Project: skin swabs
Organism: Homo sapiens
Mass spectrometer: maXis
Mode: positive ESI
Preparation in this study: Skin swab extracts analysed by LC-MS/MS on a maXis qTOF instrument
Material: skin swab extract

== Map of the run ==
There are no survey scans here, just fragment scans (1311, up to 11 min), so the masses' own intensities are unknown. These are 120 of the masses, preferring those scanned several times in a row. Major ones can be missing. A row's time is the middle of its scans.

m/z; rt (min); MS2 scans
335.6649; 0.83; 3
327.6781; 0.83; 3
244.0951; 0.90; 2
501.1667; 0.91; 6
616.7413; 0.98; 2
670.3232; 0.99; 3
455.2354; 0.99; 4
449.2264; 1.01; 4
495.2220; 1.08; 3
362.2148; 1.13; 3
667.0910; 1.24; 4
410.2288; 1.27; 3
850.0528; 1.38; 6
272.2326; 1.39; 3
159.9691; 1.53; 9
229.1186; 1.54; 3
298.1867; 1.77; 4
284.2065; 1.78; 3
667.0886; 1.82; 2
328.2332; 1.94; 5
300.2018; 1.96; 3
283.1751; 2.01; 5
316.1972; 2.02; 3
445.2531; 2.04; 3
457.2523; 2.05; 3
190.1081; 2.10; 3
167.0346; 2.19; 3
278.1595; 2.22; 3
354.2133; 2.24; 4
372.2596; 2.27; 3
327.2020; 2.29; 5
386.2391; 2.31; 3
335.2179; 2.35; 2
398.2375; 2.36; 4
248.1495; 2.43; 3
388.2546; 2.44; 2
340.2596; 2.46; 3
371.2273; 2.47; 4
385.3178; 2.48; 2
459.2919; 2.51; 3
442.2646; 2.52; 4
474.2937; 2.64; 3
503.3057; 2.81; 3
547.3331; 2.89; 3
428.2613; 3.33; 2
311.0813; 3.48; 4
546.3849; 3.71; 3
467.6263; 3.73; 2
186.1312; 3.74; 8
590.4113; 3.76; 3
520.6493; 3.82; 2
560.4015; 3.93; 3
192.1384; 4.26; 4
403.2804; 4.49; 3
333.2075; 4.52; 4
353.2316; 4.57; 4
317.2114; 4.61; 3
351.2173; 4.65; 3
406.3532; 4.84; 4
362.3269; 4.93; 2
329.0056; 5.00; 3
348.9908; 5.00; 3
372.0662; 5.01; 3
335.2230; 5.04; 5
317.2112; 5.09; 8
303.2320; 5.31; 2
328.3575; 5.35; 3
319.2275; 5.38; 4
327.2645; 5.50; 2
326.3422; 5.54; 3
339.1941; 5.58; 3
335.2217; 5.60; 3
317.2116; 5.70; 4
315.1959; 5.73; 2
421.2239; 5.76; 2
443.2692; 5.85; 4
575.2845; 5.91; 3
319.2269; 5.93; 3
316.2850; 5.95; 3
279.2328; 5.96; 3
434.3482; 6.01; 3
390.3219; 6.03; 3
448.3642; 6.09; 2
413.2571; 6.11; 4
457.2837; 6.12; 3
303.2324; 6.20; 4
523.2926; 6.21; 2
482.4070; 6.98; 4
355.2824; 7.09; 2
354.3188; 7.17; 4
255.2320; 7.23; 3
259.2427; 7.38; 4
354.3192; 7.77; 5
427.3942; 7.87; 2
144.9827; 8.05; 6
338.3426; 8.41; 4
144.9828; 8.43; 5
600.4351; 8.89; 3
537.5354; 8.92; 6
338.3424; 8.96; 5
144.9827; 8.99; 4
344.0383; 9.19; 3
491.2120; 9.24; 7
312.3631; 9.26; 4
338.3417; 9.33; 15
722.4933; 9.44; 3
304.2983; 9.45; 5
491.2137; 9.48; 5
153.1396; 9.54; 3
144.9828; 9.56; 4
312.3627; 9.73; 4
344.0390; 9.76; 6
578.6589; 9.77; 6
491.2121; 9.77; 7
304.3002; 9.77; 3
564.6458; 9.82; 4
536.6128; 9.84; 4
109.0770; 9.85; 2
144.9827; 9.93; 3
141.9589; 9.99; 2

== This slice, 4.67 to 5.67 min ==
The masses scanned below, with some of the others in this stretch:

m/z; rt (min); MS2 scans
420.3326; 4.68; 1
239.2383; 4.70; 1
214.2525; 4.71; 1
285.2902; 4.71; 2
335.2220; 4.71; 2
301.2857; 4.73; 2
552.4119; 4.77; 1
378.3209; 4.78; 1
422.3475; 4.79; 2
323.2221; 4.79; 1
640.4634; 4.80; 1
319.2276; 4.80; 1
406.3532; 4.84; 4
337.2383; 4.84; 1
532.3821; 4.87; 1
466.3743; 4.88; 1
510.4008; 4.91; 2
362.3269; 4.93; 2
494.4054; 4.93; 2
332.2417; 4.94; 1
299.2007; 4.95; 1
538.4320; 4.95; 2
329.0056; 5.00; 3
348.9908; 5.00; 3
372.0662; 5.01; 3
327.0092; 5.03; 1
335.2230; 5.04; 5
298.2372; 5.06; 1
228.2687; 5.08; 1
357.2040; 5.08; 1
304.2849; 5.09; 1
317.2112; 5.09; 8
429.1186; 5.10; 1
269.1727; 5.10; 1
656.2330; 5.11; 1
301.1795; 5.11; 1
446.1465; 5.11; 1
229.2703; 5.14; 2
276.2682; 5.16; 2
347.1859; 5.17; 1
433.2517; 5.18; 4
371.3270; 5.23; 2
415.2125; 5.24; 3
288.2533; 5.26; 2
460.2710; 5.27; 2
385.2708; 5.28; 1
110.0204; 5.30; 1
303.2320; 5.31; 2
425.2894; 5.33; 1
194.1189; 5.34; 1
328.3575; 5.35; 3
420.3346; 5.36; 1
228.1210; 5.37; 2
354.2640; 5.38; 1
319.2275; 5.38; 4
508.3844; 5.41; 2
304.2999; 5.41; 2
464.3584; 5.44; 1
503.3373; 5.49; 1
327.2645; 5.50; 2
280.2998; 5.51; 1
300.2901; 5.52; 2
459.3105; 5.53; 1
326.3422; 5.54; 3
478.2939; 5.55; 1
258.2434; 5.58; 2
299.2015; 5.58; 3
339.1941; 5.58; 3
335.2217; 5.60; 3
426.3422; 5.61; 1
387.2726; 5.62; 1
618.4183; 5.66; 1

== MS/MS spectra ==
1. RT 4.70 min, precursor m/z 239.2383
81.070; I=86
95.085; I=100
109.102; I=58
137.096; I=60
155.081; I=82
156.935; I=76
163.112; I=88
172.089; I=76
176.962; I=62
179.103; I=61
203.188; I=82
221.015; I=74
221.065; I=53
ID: Tentative composition C16H31O+. Possibly formed in the source. Much of the strong signal is not assigned to this ion.

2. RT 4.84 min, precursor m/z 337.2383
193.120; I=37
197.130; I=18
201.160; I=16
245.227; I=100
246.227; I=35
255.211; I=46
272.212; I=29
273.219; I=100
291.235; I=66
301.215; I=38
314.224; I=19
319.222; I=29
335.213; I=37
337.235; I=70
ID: Composition C20H33O4+; not identified further.
Fragment ions: m/z 193.120 C12H17O2+ | m/z 245.227 C18H29+ | m/z 255.211 C19H27+ | m/z 273.219 C19H29O+ | m/z 301.215 C20H29O2+ | m/z 337.235 precursor

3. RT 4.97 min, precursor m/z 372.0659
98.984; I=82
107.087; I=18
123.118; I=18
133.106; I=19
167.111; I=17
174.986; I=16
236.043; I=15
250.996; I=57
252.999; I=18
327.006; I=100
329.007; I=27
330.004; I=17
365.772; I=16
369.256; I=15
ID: Precursor loses C2H7N to 327.006. Small ions: 123.118 C9H15+.

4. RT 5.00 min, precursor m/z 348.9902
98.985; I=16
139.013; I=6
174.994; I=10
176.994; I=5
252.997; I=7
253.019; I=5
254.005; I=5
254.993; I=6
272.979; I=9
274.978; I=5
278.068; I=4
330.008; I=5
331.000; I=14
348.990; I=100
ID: Tentative composition C9H18Cl3NaO4P+. This ion alone may not settle the call.

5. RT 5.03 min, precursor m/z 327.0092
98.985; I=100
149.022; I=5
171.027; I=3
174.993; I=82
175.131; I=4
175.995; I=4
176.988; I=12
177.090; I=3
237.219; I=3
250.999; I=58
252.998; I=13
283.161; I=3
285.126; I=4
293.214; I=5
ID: Tentative composition C9H19Cl3O4P+.

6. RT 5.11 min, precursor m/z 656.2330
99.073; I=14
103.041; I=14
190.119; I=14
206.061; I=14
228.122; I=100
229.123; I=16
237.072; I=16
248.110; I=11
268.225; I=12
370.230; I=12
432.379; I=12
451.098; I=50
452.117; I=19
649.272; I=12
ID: Formula candidates: C33H38NO13+, score 0.12.

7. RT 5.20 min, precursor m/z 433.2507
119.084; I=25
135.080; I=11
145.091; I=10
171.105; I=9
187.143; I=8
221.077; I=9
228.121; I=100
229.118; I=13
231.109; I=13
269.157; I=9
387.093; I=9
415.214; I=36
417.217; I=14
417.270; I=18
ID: Tentative composition C18H38N2NaO8+. This ion alone may not settle the call.
Fragment ions: m/z 135.080 C9H11O+ | m/z 187.143 C9H19N2O2+ | m/z 269.157 C11H25O7+ | m/z 417.217 C17H34N2NaO8+

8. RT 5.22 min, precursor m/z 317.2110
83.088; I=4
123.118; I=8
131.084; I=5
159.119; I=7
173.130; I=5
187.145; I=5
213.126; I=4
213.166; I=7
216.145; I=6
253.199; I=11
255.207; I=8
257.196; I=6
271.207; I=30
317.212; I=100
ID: Likely formula C20H28O3 ([M+H]+, ion C20H29O3+).
Fragment ions: m/z 123.118 C9H15+ | m/z 131.084 C10H11+ | m/z 173.130 C13H17+ | m/z 213.126 C15H17O+ | m/z 213.166 C16H21+ | m/z 271.207 C19H27O+ | m/z 317.212 precursor

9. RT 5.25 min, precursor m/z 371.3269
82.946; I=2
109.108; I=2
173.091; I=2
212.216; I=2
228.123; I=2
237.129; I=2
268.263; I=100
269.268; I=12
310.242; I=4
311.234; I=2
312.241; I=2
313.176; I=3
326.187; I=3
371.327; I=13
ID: Tentative composition C21H43N2O3+.
Fragment ions: m/z 268.263 C17H34NO+ | m/z 371.327 precursor

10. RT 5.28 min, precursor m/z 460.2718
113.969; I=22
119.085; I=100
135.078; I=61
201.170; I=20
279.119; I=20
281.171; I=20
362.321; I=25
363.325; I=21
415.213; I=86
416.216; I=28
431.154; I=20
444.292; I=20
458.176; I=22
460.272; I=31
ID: Precursor loses C2H7N to 415.213.

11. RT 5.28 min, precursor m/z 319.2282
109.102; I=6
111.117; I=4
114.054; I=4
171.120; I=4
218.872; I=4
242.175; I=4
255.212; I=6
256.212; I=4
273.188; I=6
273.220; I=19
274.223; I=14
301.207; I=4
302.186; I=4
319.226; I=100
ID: Tentative composition C20H31O3+.

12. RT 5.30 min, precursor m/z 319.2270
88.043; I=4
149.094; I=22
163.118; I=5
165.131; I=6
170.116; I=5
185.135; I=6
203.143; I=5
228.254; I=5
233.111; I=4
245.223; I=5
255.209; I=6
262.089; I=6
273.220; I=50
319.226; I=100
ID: Likely formula C20H30O3 ([M+H]+, ion C20H31O3+).
Fragment ions: m/z 203.143 C14H19O+ | m/z 255.209 C19H27+ | m/z 273.220 C19H29O+ | m/z 319.226 precursor
Ranked candidates for C20H30O3 [M+H]+: Isosteviol, CC12CCC3C(CCC4C(C)(C(=O)O)CCCC34C)(CC1=O)C2: 0.13 | Steviol, C=C1CC23CCC4C(C)(C(=O)O)CCCC4(C)C2CCC1(O)C3: 0.04 | none of these: 0.83

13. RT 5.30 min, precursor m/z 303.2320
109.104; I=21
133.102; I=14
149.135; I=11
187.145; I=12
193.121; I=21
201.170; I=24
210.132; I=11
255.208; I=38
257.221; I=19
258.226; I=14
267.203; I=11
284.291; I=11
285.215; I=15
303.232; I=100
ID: Composition C20H31O2+; not identified further.

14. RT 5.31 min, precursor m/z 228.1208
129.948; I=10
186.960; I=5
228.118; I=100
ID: Composition C9H19NNaO4+; not identified further. This ion alone may not settle the call.

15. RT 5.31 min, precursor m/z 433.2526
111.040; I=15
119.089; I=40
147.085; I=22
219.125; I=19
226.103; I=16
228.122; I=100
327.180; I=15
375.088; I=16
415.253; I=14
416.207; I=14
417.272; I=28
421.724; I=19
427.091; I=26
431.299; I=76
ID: Composition C18H38N2NaO8+; not identified further. This ion alone may not settle the call. Much of the strong signal is not assigned to this ion.

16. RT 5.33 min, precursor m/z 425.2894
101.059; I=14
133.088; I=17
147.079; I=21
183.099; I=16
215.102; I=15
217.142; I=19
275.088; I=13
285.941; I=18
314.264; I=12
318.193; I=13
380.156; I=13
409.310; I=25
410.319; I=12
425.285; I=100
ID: Composition C22H42NaO6+; not identified further. This ion alone may not settle the call.

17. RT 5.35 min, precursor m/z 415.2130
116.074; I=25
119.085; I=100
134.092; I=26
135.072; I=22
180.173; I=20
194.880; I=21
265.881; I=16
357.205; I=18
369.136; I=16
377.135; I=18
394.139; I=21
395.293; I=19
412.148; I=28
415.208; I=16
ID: Tentative composition C24H31O6+. A better scan would help confirm this. Much of the strong signal is not assigned to this ion.

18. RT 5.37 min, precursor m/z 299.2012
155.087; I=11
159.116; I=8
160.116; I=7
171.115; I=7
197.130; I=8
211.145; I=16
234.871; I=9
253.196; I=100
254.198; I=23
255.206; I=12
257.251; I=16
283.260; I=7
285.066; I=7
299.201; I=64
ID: Likely formula C20H26O2 ([M+H]+, ion C20H27O2+).
Fragment ions: m/z 155.087 C12H11+ | m/z 159.116 C12H15+ | m/z 171.115 C13H15+ | m/z 197.130 C15H17+ | m/z 253.196 C19H25+ | m/z 299.201 precursor
Ranked candidates for C20H28O3 [M+H-H2O]+: CC(C)c1ccc2c(c1)C(O)CC1C(C)(C(=O)O)CCCC21C: 0.14 | none of these: 0.86

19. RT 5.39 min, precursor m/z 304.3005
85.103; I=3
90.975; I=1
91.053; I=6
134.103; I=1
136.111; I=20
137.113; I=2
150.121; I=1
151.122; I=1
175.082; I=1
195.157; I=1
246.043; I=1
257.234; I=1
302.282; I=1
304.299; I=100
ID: Tentative composition C21H38N+.
Fragment ions: m/z 91.053 C7H7+ | m/z 136.111 C9H14N+ | m/z 304.299 precursor

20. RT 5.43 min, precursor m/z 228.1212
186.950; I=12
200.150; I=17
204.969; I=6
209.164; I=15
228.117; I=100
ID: Composition C9H19NNaO4+; not identified further. This ion alone may not settle the call.

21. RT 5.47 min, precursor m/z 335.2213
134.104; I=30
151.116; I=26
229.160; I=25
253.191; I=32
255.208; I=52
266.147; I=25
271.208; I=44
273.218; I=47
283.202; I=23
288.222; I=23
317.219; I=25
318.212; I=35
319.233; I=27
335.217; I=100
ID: Unassigned.

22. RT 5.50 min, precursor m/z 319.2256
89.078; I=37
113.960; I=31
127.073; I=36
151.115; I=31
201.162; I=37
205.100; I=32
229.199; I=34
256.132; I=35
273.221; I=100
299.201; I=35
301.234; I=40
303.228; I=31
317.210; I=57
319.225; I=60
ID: Composition C20H31O3+; not identified further.

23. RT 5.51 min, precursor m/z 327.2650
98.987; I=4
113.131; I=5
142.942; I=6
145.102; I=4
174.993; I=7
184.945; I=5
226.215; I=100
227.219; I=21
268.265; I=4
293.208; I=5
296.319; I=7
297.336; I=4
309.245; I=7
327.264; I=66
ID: Likely formula C18H34N2O3 ([M+H]+, ion C18H35N2O3+). A better scan would help confirm this.
Fragment ions: m/z 113.131 C8H17+ | m/z 145.102 C11H13+ | m/z 226.215 C14H28NO+ | m/z 268.265 C17H34NO+ | m/z 327.264 precursor

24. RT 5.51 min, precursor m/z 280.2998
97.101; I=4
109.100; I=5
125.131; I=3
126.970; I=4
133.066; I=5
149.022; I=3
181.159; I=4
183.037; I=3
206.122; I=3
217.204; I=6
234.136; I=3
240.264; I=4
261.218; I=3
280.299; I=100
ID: Small ions: 125.131 C9H17+, 97.101 C7H13+.

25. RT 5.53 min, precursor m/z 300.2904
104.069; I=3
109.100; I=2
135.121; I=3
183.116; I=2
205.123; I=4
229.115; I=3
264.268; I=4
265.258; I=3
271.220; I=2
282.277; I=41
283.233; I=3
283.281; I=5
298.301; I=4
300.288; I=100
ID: Likely formula C18H37NO2 ([M+H]+, ion C18H38NO2+).
Fragment ions: m/z 104.069 C4H10NO2+ | m/z 109.100 C8H13+ | m/z 264.268 C18H34N+ | m/z 282.277 C18H36NO+ | m/z 300.288 precursor

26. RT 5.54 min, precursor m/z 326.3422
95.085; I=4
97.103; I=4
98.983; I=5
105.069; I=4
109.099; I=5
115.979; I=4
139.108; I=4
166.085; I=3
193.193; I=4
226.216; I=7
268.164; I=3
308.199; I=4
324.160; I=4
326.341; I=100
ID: Tentative composition C21H44NO+. This spectrum alone may not be enough to confirm it.

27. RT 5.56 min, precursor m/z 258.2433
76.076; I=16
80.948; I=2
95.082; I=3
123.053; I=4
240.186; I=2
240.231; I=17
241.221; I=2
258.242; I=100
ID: Tentatively Lauric isopropanolamide, CCCCCCCCCCCC(=O)NCC(C)O or a related isomer (C15H31NO2, [M+H]+). Class: Fatty Acyls.
Fragment ions: m/z 76.076 C3H10NO+ | m/z 240.231 C15H30NO+ | m/z 258.242 precursor

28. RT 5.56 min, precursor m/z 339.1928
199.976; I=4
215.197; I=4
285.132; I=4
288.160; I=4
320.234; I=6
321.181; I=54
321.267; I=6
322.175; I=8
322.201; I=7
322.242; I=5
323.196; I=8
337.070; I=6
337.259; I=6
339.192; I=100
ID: Likely formula C20H28O3 ([M+Na]+, ion C20H28NaO3+). A better scan would help confirm this.
Fragment ions: m/z 321.181 C20H26NaO2+ | m/z 339.192 precursor
Ranked candidates for C20H28O3 [M+Na]+: CC(C)(O)c1ccc2c(c1)CCC1C(C)(C(=O)O)CCCC21C: 0.16 | CC(C)c1ccc2c(c1)C(O)CC1C(C)(C(=O)O)CCCC21C: 0.08 | none of these: 0.76

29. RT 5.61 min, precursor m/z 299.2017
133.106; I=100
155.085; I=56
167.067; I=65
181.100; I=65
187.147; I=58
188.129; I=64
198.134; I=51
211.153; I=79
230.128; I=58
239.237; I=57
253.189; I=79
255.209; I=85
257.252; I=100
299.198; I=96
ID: Composition C20H27O2+; not identified further. A better scan would help confirm this. Much of the strong signal is not assigned to this ion.

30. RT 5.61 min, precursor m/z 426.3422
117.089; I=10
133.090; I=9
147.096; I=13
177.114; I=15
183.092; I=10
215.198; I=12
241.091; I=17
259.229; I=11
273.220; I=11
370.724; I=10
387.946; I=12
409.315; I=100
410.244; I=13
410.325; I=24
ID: Precursor loses NH3 to 409.315.

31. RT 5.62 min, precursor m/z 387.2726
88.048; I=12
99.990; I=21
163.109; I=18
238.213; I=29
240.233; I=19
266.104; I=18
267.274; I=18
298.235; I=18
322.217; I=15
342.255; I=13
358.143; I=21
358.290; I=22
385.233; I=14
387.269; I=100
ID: Composition C19H40NaO6+; not identified further. This ion alone may not settle the call.

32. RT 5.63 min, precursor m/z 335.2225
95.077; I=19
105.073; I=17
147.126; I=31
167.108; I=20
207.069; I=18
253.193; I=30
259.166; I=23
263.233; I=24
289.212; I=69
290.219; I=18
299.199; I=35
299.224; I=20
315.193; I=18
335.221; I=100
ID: Likely formula C20H30O4 ([M+H]+, ion C20H31O4+).

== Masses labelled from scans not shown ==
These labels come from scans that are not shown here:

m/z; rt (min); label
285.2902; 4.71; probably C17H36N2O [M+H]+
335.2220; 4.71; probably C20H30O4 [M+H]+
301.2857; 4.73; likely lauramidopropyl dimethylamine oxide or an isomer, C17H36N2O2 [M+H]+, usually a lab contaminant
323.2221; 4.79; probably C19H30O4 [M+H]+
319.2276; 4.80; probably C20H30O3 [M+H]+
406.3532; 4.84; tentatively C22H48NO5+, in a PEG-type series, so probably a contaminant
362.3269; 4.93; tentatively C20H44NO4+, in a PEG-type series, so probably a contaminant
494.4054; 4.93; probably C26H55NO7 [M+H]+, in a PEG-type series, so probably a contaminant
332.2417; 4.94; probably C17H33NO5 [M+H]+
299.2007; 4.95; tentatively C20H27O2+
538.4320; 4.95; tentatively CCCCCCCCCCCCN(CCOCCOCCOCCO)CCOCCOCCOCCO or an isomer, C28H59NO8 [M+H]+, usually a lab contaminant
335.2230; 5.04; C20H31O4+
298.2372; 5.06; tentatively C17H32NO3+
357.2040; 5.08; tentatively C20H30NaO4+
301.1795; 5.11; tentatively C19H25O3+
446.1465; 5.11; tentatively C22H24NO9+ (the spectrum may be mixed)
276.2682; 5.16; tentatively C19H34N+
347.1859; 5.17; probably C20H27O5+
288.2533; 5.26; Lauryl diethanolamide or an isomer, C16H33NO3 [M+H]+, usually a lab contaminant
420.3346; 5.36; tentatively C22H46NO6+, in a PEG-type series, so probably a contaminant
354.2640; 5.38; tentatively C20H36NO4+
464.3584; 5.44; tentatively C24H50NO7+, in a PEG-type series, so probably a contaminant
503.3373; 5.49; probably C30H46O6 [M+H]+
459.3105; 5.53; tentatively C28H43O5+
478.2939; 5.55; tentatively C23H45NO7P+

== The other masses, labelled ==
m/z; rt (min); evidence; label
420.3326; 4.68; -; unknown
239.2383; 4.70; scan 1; tentatively C16H31O+ (the spectrum may be mixed)
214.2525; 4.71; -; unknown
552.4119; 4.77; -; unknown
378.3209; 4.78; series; likely an ethoxylated polymer, one of a series 44.026 Da apart in neutral mass
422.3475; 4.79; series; likely an ethoxylated polymer, one of a series 44.026 Da apart in neutral mass
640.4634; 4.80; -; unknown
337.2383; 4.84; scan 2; C20H33O4+
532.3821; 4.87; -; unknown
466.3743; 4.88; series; likely an ethoxylated polymer, one of a series 44.026 Da apart in neutral mass
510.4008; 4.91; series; likely an ethoxylated polymer, one of a series 44.026 Da apart in neutral mass
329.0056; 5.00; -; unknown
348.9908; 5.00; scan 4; tentatively C9H18Cl3NaO4P+
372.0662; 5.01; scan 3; unknown
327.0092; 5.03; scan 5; tentatively C9H19Cl3O4P+
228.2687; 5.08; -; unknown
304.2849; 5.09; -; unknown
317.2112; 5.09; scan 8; probably C20H28O3 [M+H]+
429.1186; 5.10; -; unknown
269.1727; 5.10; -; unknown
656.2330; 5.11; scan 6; unknown
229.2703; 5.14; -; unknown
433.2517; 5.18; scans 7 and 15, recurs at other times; tentatively C18H38N2NaO8+ (perhaps background, or a peak's tail)
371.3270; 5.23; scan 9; tentatively C21H43N2O3+
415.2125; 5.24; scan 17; tentatively C24H31O6+ (the spectrum may be mixed)
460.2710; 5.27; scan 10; unknown
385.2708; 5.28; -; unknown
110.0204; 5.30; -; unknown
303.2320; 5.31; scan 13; probably C20H31O2+
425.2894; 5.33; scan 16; probably C22H42NaO6+
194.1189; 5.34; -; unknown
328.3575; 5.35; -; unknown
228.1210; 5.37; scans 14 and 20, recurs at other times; probably C9H19NNaO4+ (perhaps background, or a peak's tail)
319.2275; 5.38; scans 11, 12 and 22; probably C20H30O3 [M+H]+
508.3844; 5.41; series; likely an ethoxylated polymer, one of a series 44.026 Da apart in neutral mass
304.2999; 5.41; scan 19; tentatively C21H38N+
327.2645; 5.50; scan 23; probably C18H34N2O3 [M+H]+
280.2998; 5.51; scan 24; unknown
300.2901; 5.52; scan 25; probably C18H37NO2 [M+H]+
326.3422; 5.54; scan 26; tentatively C21H44NO+
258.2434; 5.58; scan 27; tentatively Lauric isopropanolamide or an isomer, C15H31NO2 [M+H]+
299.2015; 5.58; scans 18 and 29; probably C20H26O2 [M+H]+
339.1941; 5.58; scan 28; probably C20H28O3 [M+Na]+
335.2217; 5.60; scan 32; probably C20H30O4 [M+H]+
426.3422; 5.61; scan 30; unknown
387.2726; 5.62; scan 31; probably C19H40NaO6+
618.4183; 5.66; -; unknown